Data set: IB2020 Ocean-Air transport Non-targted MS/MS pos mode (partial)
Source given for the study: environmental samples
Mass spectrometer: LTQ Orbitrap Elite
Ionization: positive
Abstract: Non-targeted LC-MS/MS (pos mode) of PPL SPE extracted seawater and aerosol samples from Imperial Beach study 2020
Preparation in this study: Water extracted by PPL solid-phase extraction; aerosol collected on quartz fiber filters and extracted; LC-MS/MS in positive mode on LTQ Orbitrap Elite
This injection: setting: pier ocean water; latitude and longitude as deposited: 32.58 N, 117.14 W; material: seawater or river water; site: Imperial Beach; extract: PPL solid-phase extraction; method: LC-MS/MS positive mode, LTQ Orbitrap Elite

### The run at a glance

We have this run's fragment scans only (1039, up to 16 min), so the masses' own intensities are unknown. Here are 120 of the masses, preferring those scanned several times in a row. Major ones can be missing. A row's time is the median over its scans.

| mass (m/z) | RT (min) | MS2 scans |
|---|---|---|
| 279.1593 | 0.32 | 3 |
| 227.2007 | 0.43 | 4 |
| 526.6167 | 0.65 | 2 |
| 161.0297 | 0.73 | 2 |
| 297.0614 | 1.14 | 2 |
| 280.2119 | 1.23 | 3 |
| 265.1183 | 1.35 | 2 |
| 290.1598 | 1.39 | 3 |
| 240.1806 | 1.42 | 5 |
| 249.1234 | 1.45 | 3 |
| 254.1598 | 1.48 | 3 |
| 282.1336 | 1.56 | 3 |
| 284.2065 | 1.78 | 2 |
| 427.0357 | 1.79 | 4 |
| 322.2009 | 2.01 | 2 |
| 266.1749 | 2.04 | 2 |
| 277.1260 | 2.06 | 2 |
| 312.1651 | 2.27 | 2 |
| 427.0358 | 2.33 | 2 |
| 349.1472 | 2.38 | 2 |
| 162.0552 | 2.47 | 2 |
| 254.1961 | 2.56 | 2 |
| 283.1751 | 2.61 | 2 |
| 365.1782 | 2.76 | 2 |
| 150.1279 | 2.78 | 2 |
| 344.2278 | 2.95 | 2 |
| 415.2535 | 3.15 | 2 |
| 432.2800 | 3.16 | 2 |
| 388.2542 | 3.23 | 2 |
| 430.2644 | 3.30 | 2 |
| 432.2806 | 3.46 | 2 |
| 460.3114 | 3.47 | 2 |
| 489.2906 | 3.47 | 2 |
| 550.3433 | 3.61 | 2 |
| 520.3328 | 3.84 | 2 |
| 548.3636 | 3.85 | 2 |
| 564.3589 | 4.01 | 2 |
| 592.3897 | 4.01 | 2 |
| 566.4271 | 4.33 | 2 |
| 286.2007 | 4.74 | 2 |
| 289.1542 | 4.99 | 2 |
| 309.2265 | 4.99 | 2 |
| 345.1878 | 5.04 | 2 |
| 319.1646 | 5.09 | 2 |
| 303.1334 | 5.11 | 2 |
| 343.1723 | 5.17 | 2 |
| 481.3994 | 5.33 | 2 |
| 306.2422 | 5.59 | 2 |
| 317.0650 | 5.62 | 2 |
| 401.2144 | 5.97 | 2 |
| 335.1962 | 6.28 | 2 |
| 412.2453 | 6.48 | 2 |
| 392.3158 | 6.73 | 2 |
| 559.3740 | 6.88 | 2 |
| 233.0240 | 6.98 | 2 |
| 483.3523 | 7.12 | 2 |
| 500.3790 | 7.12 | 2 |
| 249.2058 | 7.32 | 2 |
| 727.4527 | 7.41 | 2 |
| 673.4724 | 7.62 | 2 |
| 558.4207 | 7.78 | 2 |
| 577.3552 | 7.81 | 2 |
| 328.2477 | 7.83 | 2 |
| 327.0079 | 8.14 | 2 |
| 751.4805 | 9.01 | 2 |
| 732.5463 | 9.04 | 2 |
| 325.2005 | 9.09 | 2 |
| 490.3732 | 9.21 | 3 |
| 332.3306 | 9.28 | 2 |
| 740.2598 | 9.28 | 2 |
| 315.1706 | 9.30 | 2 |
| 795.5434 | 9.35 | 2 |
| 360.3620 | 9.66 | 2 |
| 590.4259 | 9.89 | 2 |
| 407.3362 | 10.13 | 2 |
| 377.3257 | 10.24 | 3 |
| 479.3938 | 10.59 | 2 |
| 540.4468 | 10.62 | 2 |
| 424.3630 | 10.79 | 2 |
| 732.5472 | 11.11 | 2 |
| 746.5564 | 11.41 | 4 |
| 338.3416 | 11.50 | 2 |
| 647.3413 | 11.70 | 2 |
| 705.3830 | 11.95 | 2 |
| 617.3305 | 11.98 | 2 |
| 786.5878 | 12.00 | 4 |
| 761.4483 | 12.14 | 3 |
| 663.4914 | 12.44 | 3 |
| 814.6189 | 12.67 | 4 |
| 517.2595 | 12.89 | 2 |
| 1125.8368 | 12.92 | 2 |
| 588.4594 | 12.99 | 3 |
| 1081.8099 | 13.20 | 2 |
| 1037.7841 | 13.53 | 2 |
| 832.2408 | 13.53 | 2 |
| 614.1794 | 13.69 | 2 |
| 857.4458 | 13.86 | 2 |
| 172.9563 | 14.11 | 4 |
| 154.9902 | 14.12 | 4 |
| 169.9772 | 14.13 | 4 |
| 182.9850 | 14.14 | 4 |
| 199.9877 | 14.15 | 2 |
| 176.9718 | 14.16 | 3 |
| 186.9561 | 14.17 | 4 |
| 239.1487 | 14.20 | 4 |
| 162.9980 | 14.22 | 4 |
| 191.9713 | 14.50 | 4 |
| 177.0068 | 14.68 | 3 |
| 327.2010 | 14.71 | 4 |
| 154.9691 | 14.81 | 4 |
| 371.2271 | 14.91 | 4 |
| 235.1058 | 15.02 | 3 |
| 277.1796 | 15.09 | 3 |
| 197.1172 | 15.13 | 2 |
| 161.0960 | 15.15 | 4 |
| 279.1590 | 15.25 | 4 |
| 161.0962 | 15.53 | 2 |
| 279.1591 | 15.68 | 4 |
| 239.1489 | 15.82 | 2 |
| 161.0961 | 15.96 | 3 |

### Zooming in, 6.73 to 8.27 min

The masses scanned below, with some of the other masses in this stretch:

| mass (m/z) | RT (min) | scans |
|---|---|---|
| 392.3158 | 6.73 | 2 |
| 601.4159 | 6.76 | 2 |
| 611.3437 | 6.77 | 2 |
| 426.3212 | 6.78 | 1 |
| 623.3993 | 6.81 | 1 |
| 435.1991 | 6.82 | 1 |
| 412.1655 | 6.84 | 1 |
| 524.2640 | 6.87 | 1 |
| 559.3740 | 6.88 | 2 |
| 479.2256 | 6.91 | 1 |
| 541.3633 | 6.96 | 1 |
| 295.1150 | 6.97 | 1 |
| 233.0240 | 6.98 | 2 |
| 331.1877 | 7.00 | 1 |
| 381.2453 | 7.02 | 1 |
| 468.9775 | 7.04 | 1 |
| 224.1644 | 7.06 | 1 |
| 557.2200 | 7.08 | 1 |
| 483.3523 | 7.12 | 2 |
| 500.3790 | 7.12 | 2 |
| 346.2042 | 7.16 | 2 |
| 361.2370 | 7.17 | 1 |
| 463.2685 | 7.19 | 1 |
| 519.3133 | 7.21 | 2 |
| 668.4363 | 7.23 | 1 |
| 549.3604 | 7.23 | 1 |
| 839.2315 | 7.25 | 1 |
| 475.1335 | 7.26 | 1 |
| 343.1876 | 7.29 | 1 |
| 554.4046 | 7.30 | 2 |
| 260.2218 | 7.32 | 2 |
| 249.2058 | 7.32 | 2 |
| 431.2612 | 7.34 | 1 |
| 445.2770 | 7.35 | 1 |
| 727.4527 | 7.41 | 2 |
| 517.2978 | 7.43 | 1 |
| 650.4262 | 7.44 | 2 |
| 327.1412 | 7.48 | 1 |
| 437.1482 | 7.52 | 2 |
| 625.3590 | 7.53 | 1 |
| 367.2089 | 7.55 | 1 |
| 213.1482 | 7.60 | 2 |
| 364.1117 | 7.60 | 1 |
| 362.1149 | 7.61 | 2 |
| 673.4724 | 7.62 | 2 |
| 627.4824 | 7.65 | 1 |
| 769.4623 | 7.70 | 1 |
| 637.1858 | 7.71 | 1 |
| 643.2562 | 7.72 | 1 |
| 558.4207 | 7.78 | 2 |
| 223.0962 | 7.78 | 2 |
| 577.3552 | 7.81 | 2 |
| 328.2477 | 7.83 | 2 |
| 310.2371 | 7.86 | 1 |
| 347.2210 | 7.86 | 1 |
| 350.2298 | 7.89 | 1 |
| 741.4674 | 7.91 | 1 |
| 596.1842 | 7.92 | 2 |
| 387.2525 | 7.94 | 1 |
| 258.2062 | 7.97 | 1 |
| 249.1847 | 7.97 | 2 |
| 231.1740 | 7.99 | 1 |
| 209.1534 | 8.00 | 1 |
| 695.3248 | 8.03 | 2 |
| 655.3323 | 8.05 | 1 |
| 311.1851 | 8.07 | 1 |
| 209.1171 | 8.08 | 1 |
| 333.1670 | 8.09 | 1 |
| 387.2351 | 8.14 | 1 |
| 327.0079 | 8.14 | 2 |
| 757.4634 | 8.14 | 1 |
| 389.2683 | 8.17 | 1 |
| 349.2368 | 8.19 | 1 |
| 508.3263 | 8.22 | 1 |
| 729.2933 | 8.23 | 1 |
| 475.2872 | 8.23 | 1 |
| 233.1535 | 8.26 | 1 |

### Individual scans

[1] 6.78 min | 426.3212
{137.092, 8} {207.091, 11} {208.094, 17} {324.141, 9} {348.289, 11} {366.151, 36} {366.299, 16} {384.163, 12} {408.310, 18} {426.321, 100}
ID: C24H44NO5+; most likely C24H43NO5 as [M+H]+. No structure assigned.

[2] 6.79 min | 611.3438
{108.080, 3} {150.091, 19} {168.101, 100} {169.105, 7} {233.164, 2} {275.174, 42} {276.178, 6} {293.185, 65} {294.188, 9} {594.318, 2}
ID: Best ion formula, uncertain: C33H47N4O7+. This scan alone may not settle the call.
Annotated peaks: 293.185 C16H25N2O3+; 275.174 C16H23N2O2+; 168.101 C9H14NO2+; 150.091 C9H12NO+

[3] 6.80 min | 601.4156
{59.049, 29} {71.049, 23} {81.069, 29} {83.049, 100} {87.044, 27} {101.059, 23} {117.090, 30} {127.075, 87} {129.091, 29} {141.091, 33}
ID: C29H61O12+; most likely C29H60O12 as [M+H]+. No structure assigned.
Annotated peaks: 141.091 C8H13O2+; 129.091 C7H13O2+; 127.075 C7H11O2+; 117.090 C6H13O2+; 101.059 C5H9O2+; 87.044 C4H7O2+; 83.049 C5H7O+; 81.069 C6H9+; 71.049 C4H7O+; 59.049 C3H7O+

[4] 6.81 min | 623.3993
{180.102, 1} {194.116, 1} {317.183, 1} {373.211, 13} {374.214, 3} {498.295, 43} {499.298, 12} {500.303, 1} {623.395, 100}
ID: Appears at about the same time as scan 3, and the two masses fit one molecule, C29H60O12, as [M+H]+ there and [M+Na]+ here. So this ion is probably C29H60NaO12+.

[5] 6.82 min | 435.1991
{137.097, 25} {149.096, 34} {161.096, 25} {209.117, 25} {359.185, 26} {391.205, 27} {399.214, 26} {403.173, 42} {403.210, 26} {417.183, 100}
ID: No confident match or formula.

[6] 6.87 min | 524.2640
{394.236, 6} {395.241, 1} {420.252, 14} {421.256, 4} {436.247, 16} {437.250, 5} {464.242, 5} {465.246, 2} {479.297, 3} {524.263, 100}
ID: Best ion formula, uncertain: C30H38NO7+.
Annotated peaks: 524.263 C30H38NO7+ (precursor); 464.242 C28H34NO5+; 436.247 C27H34NO4+; 420.252 C27H34NO3+; 394.236 C25H32NO3+

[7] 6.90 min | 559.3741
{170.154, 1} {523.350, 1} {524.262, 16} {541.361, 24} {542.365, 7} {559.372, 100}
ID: Best ion formula, uncertain: C32H51N2O6+. This scan alone may not settle the call.
Annotated peaks: 559.372 C32H51N2O6+ (precursor); 541.361 C32H49N2O5+

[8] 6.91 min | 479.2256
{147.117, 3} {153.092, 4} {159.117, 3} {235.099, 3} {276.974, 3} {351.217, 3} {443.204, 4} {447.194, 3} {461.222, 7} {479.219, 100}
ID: Losses from the precursor: 2 H2O to 443.204. Low-mass fragments fit 147.117 C11H15+.

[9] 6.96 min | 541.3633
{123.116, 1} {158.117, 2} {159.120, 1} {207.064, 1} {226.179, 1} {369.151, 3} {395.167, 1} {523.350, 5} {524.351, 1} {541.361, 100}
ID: Best ion formula, uncertain: C32H49N2O5+.
Annotated peaks: 541.361 C32H49N2O5+ (precursor); 523.350 C32H47N2O4+; 226.179 C13H24NO2+; 207.064 C11H11O4+; 158.117 C8H16NO2+; 123.116 C9H15+
Chance of each structure for C32H48N2O5 [M+H]+: COc1cc(C=NNC(=O)CCC(C)C2CCC3C4C(O)CC5CC(O)CCC5(C)C4CCC23C)ccc1O 0.13; other 0.87

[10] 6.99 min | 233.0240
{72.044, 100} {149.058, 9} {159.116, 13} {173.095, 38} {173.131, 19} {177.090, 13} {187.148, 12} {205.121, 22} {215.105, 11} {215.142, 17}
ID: [M+H]+ of C9H10Cl2N2O, probably Diuron, CN(C)C(=O)Nc1ccc(Cl)c(Cl)c1.

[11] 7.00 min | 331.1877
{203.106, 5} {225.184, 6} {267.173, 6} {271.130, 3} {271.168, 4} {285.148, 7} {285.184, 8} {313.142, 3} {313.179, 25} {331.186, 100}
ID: Best ion formula, uncertain: C18H28NaO4+. This scan alone may not settle the call.

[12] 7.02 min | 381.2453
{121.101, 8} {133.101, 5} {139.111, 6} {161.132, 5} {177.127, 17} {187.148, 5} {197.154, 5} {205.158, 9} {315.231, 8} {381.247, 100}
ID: Formula candidates: C22H37O3S+ 0.83. Under C22H37O3S+: fragments: 315.231 C21H31O2+, 205.158 C14H21O+, 197.154 C12H21O2+, 187.148 C14H19+, 177.127 C12H17O+, 161.132 C12H17+, 139.111 C9H15O+, 133.101 C10H13+, 121.101 C9H13+.

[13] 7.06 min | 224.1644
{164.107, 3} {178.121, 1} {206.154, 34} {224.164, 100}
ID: C13H22NO2+; most likely C13H21NO2 as [M+H]+. No structure assigned.
Annotated peaks: 224.164 C13H22NO2+ (precursor); 206.154 C13H20NO+; 164.107 C10H14NO+

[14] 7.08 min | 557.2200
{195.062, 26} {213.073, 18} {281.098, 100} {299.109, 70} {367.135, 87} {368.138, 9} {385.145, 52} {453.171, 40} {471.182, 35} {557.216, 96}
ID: [M+Na]+ of C24H38O13, probably CC(O)CC(=O)OC(C)CC(=O)OC(C)CC(=O)OC(C)CC(=O)OC(C)CC(=O)OC(C)CC(=O)O. Likely class: Carboxylic acids and derivatives.
Annotated peaks: 557.216 C24H38NaO13+ (precursor); 471.182 C20H32NaO11+; 453.171 C20H30NaO10+; 385.145 C16H26NaO9+; 367.135 C16H24NaO8+; 299.109 C12H20NaO7+; 281.098 C12H18NaO6+; 213.073 C8H14NaO5+; 195.062 C8H12NaO4+
Chance of each structure for C24H38O13 [M+Na]+: CC(O)CC(=O)OC(C)CC(=O)OC(C)CC(=O)OC(C)CC(=O)OC(C)CC(=O)OC(C)CC(=O)O 0.79; other 0.21

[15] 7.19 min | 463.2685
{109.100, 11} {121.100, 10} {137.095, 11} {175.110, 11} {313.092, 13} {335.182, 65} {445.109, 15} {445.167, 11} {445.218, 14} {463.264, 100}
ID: No annotation.

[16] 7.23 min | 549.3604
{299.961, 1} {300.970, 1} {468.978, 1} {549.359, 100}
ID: Composition C26H54NaO10+; not identified further. This ion alone may not settle the call.

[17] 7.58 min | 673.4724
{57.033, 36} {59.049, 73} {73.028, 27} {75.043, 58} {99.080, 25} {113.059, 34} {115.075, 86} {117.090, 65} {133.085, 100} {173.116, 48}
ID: C33H69O13+; most likely C33H68O13 as [M+H]+. No structure assigned.
Annotated peaks: 173.116 C9H17O3+; 133.085 C6H13O3+; 117.090 C6H13O2+; 115.075 C6H11O2+; 113.059 C6H9O2+; 99.080 C6H11O+; 75.043 C3H7O2+; 73.028 C3H5O2+; 59.049 C3H7O+; 57.033 C3H5O+
Chance of each structure for C33H68O13 [M+H]+: CC(COCC(C)OC(C)COCC(C)OC(C)CO)OCC(O)COCC(C)OCC(C)OC(C)COCC(C)OC(C)CO 0.18; CC(O)COC(C)COC(C)COC(C)COC(C)COC(C)COC(C)COC(C)COC(C)COC(C)COCC(O)CO (in silico) 0.04; CC(CO)OCC(C)OCC(C)OCC(C)OCC(C)OCC(C)OCC(C)OCC(C)OCC(C)OCC(C)OCC(O)CO (in silico) 0.04; other 0.74

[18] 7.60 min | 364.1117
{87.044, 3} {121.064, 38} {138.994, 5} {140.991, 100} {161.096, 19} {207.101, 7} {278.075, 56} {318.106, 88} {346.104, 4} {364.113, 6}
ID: Best ion formula, uncertain: C19H21ClNO4+. What was isolated is the M+2 isotope of that ion.

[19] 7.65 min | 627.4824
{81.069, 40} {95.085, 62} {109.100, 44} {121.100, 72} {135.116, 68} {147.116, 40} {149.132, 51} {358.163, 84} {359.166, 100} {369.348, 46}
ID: C36H67O8+; most likely C36H66O8 as [M+H]+. No structure assigned. This scan alone may not settle the call.
Annotated peaks: 149.132 C11H17+; 147.116 C11H15+; 135.116 C10H15+; 121.100 C9H13+; 109.100 C8H13+; 95.085 C7H11+; 81.069 C6H9+

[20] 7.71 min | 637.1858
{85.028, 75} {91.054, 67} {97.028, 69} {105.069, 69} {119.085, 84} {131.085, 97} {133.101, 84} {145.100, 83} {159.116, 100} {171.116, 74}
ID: Formula candidates: C40H29O8+ 0.14; C28H33N2O15+ 0.08. Low-mass fragments fit 171.116 C13H15+, 159.116 C12H15+, 145.100 C11H13+, 133.101 C10H13+, 131.085 C10H11+, 119.085 C9H11+, 105.069 C8H9+, 97.028 C5H5O2+, 91.054 C7H7+, 85.028 C4H5O2+.

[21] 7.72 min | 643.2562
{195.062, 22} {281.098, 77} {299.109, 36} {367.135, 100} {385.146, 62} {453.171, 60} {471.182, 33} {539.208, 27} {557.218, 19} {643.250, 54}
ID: Formula candidates: C28H44NaO15+ 0.25.

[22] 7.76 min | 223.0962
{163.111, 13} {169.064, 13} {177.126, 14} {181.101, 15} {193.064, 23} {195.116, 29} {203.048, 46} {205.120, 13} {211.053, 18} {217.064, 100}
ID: Composition C12H15O4+; not identified further. This scan alone may not settle the call.

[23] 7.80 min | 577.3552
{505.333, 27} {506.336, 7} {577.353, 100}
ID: [M+Na]+ of C27H54O11; best candidate, uncertain: CCCCCCCCOCCOCCOCCOCCOCCOCCOCCOCCOCCC(=O)O. Likely class: Carboxylic acids and derivatives.
Chance of each structure for C27H54O11 [M+Na]+: CCCCCCCCOCCOCCOCCOCCOCCOCCOCCOCCOCCC(=O)O 0.51; other 0.49

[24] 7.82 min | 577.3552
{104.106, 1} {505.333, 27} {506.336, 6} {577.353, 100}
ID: [M+Na]+ of C27H54O11; best candidate, uncertain: CCCCCCCCOCCOCCOCCOCCOCCOCCOCCOCCOCCC(=O)O.
Chance of each structure for C27H54O11 [M+Na]+: CCCCCCCCOCCOCCOCCOCCOCCOCCOCCOCCOCCC(=O)O 0.51; other 0.49

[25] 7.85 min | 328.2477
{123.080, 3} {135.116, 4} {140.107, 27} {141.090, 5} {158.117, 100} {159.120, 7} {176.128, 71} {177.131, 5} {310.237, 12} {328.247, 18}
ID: C18H33NO4, [M+H]+, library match (level 2). SMILES CC(C)CC1NC(=O)CCCCCCCC(C)OC(=O)CC1O.
Annotated peaks: 328.247 C18H34NO4+ (precursor); 310.237 C18H32NO3+; 176.128 C8H18NO3+; 158.117 C8H16NO2+; 140.107 C8H14NO+; 135.116 C10H15+; 123.080 C8H11O+

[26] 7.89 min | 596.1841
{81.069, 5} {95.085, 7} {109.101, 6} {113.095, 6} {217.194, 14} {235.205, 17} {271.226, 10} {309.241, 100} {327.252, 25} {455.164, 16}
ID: Losses from the precursor: C2H8NO4P to 455.164. Low-mass fragments fit 113.095 C7H13O+, 109.101 C8H13+, 95.085 C7H11+, 81.069 C6H9+.

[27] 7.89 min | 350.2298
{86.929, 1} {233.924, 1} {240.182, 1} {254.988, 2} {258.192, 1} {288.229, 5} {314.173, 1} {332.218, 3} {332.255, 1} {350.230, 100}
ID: Comes out with scan 25, and the two masses fit one molecule, C18H33NO4, as [M+H]+ there and [M+Na]+ here. So this ion is probably C18H33NNaO4+.

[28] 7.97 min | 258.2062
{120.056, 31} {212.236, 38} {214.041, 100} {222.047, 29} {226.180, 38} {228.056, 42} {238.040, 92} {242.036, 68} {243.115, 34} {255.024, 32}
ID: Best ion formula, uncertain: C14H28NO3+. This scan alone may not settle the call.

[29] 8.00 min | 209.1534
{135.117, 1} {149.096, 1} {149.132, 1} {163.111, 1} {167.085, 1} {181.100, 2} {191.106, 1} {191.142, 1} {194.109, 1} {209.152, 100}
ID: Composition C13H21O2+; not identified further.
Annotated peaks: 209.152 C13H21O2+ (precursor); 191.142 C13H19O+; 163.111 C11H15O+; 149.132 C11H17+; 149.096 C10H13O+; 135.117 C10H15+

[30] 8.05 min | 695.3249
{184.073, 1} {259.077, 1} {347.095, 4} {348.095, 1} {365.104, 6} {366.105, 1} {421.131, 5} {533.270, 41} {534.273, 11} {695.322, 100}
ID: Best ion formula, uncertain: C33H52NaO14+.
Annotated peaks: 695.322 C33H52NaO14+ (precursor); 533.270 C27H42NaO9+; 365.104 C12H22NaO11+

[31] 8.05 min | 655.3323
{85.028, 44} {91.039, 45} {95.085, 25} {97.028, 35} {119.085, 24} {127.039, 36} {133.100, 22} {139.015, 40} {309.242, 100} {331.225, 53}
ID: Best ion formula, uncertain: C33H51O13+.
Annotated peaks: 331.225 C21H31O3+; 309.242 C19H33O3+; 133.100 C10H13+; 127.039 C6H7O3+; 119.085 C9H11+; 97.028 C5H5O2+; 95.085 C7H11+; 91.039 C3H7O3+; 85.028 C4H5O2+

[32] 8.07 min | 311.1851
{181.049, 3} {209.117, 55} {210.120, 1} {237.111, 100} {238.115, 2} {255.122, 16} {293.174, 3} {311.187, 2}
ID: C17H27O5+; most likely C17H26O5 as [M+H]+. No structure assigned.
Annotated peaks: 311.187 C17H27O5+ (precursor); 255.122 C13H19O5+; 237.111 C13H17O4+; 209.117 C12H17O3+

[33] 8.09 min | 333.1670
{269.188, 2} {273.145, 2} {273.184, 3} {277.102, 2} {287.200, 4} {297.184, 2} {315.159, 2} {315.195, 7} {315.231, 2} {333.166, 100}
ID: Elutes with scan 32, and the two masses fit one molecule, C17H26O5, as [M+H]+ there and [M+Na]+ here. So this ion is probably C17H26NaO5+.

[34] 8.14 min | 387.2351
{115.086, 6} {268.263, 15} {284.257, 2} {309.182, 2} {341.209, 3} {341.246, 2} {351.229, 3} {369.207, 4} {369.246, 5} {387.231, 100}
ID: Low-mass fragments fit 115.086 C5H11N2O+.

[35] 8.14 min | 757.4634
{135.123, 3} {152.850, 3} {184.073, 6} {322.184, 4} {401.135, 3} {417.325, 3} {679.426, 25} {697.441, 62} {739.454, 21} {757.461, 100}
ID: C42H65N2O10+; most likely C42H64N2O10 as [M+H]+. No structure assigned.
Annotated peaks: 757.461 C42H65N2O10+ (precursor); 697.441 C40H61N2O8+; 679.426 C37H61NO10+•; 417.325 C29H41N2+; 322.184 C14H28NO7+
Chance of each structure for C42H64N2O10 [M+H]+: CNCCNCC1(O)C2OC(=O)C=C2C2C(CC3(O)C2(C)CCC2C3(O)CC3CC(C(C)C4CCCC4)CCC4C(O)CCC2(C=O)C34OC(C)=O)C1O (in silico) 0.05; CNCCNCC1(O)C2OC(=O)C=C2C2C(CC3(OC(C)=O)C2(C)CCC2C3(O)CC3CC(C(C)C4CCCC4)CCC4C(O)CCC2(C=O)C34O)C1O (in silico) 0.03; CNCCNCC1(O)C2OC(=O)C=C2C2C(CC3(O)C2(C)CCC2C3(O)CC3CC(C(C)C4CCCC4)CCC4C(OC(C)=O)CCC2(C=O)C34O)C1O (in silico) 0.03; other 0.89

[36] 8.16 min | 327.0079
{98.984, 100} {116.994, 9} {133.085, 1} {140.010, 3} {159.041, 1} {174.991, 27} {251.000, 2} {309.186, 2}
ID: Best ion formula, uncertain: C9H19Cl3O4P+.

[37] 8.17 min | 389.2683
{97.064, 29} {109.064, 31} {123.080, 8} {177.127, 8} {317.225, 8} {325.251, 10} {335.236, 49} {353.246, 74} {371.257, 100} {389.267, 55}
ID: [M+H]+ of C24H36O4; a weak lead is 12beta-Hydroxy-3-oxochol-4-en-24-oic Acid, CC(CCC(=O)O)C1CCC2C3CCC4=CC(=O)CCC4(C)C3CC(O)C12C or something close to it. Likely class: Steroids and steroid derivatives.
Annotated peaks: 389.267 C24H37O4+ (precursor); 371.257 C24H35O3+; 353.246 C24H33O2+; 335.236 C24H31O+; 325.251 C23H33O+; 317.225 C24H29+; 177.127 C12H17O+; 123.080 C8H11O+; 109.064 C7H9O+; 97.064 C6H9O+
Chance of each structure for C24H36O4 [M+H]+: 12beta-Hydroxy-3-oxochol-4-en-24-oic Acid, CC(CCC(=O)O)C1CCC2C3CCC4=CC(=O)CCC4(C)C3CC(O)C12C 0.34; 6beta-Hydroxy-3-oxochol-4-en-24-oic Acid, CC(CCC(=O)O)C1CCC2C3CC(O)C4=CC(=O)CCC4(C)C3CCC12C 0.05; other 0.61

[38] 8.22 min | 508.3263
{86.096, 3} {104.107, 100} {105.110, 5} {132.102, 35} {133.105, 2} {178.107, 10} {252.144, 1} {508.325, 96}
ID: [M+H]+ of C28H45NO7; probably CCC=CCC=CCC=CCC=CCC=CCC(=O)OCC(O)COC(OCC[N+](C)(C)C)C(=O)[O-] or a near isomer.
Annotated peaks: 508.325 C28H46NO7+ (precursor); 178.107 C7H16NO4+; 132.102 C6H14NO2+; 104.107 C5H14NO+

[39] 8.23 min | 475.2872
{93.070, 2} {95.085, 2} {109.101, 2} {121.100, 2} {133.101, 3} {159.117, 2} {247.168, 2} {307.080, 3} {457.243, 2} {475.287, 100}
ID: [M+Na]+ of C22H44O9; best candidate, uncertain: CCCCCCCC(=O)OCCOCCOCCOCCOCCOCCOCCO. This ion alone may not settle the call.
Annotated peaks: 475.287 C22H44NaO9+ (precursor); 247.168 C16H23O2+; 159.117 C12H15+; 133.101 C10H13+; 121.100 C9H13+; 109.101 C8H13+; 95.085 C7H11+; 93.070 C7H9+

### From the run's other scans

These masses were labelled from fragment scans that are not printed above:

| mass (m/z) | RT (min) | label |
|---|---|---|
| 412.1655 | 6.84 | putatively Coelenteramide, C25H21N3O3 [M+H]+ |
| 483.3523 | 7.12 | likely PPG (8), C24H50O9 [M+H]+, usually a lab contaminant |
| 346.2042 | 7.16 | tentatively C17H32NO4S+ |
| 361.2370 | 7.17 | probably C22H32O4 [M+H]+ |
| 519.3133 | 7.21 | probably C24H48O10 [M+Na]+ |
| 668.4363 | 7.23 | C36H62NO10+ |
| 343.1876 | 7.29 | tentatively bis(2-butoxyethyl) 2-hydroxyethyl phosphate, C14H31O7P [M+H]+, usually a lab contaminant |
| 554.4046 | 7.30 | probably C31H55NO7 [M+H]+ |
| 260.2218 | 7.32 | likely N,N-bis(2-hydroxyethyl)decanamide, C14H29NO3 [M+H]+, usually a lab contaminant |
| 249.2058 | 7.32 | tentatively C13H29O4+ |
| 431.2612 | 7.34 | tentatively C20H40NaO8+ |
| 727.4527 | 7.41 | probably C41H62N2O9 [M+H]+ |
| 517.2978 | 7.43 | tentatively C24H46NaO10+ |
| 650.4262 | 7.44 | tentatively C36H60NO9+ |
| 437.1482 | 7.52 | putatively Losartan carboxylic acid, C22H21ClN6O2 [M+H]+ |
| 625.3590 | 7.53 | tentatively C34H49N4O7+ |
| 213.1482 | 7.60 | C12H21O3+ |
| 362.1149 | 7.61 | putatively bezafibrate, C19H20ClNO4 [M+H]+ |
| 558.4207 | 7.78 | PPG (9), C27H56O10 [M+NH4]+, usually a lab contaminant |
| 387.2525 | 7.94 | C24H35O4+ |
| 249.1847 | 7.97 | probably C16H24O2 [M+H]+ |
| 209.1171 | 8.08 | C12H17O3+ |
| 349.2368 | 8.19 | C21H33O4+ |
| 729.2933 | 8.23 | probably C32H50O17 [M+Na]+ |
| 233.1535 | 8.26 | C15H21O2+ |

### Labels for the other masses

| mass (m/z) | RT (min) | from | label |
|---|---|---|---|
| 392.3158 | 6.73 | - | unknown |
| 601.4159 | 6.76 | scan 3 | probably C29H60O12 [M+H]+ |
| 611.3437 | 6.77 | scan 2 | tentatively C33H47N4O7+ |
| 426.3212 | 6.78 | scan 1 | probably C24H43NO5 [M+H]+ |
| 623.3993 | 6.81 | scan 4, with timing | probably [M+Na]+ of the molecule that gives 601.4159 (C29H60O12) |
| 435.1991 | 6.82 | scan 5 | unknown |
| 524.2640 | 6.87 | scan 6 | tentatively C30H38NO7+ |
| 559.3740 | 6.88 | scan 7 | tentatively C32H51N2O6+ |
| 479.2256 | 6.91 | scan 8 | unknown |
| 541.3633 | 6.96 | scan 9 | tentatively C32H49N2O5+ |
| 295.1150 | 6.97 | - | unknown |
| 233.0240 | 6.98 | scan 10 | likely Diuron, C9H10Cl2N2O [M+H]+ |
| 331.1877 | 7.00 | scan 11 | tentatively C18H28NaO4+ |
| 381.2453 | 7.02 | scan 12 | unknown |
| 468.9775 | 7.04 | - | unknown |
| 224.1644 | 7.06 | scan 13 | probably C13H21NO2 [M+H]+ |
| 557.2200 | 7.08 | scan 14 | likely CC(O)CC(=O)OC(C)CC(=O)OC(C)CC(=O)OC(C)CC(=O)OC(C)CC(=O)OC(C)CC(=O)O, C24H38O13 [M+Na]+, usually a lab contaminant |
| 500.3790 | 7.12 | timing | probably [M+NH4]+ of the molecule that gives 483.3523 (likely PPG (8)), usually a lab contaminant |
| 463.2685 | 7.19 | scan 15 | unknown |
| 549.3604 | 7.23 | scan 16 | probably C26H54NaO10+ |
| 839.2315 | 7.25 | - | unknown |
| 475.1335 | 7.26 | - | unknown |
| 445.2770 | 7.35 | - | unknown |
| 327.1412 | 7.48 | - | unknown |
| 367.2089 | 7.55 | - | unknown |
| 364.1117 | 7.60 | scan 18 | perhaps an isotope peak of C19H21ClNO4+ |
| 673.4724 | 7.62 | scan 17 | probably C33H68O13 [M+H]+ |
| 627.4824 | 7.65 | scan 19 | probably C36H66O8 [M+H]+ |
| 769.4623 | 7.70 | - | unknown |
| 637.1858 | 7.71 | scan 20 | unknown |
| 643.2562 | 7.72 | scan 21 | unknown |
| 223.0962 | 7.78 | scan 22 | probably C12H15O4+ |
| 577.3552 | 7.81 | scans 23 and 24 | tentatively CCCCCCCCOCCOCCOCCOCCOCCOCCOCCOCCOCCC(=O)O, C27H54O11 [M+Na]+, usually a lab contaminant |
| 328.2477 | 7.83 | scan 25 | putatively CC(C)CC1NC(=O)CCCCCCCC(C)OC(=O)CC1O, C18H33NO4 [M+H]+ |
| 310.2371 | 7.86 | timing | probably [M+H-H2O]+ of the molecule that gives 328.2477 (putatively CC(C)CC1NC(=O)CCCCCCCC(C)OC(=O)CC1O) |
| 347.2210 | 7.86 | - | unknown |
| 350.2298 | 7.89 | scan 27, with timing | probably [M+Na]+ of the molecule that gives 328.2477 (putatively CC(C)CC1NC(=O)CCCCCCCC(C)OC(=O)CC1O) |
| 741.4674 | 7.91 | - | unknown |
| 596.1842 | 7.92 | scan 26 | unknown |
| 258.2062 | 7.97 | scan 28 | tentatively C14H28NO3+ |
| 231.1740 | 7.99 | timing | probably [M+H-H2O]+ of the molecule that gives 249.1847 (C16H24O2) |
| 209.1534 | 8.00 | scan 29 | C13H21O2+ |
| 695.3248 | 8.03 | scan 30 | tentatively C33H52NaO14+ |
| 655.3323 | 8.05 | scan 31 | tentatively C33H51O13+ |
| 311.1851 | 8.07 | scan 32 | probably C17H26O5 [M+H]+ |
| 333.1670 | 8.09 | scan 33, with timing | probably [M+Na]+ of the molecule that gives 311.1851 (C17H26O5) |
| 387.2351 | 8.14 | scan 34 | unknown |
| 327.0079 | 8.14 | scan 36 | tentatively C9H19Cl3O4P+ |
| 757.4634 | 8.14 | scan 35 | probably C42H64N2O10 [M+H]+ |
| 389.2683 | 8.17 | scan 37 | tentatively 12beta-Hydroxy-3-oxochol-4-en-24-oic Acid or an isomer, C24H36O4 [M+H]+ |
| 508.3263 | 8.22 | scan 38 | likely CCC=CCC=CCC=CCC=CCC=CCC(=O)OCC(O)COC(OCC[N+](C)(C)C)C(=O)[O-] or an isomer, C28H45NO7 [M+H]+ |
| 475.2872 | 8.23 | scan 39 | tentatively CCCCCCCC(=O)OCCOCCOCCOCCOCCOCCOCCO, C22H44O9 [M+Na]+, usually a lab contaminant |

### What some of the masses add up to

- At 6.76 min, 2 masses probably come from one molecule, C29H60O12: 601.4159 [M+H]+ and 623.3993 [M+Na]+.
- At 7.12 min, 2 masses probably come from one molecule, likely PPG (8) (C24H50O9), usually a lab contaminant: 483.3523 [M+H]+ and 500.3790 [M+NH4]+.
- At 7.83 min, 3 masses probably come from one molecule, putatively CC(C)CC1NC(=O)CCCCCCCC(C)OC(=O)CC1O (C18H33NO4): 328.2477 [M+H]+, 350.2298 [M+Na]+ and 310.2371 [M+H-H2O]+.
- At 7.97 min, 2 masses probably come from one molecule, C16H24O2: 249.1847 [M+H]+ and 231.1740 [M+H-H2O]+.
- At 8.07 min, 2 masses probably come from one molecule, C17H26O5: 311.1851 [M+H]+ and 333.1670 [M+Na]+.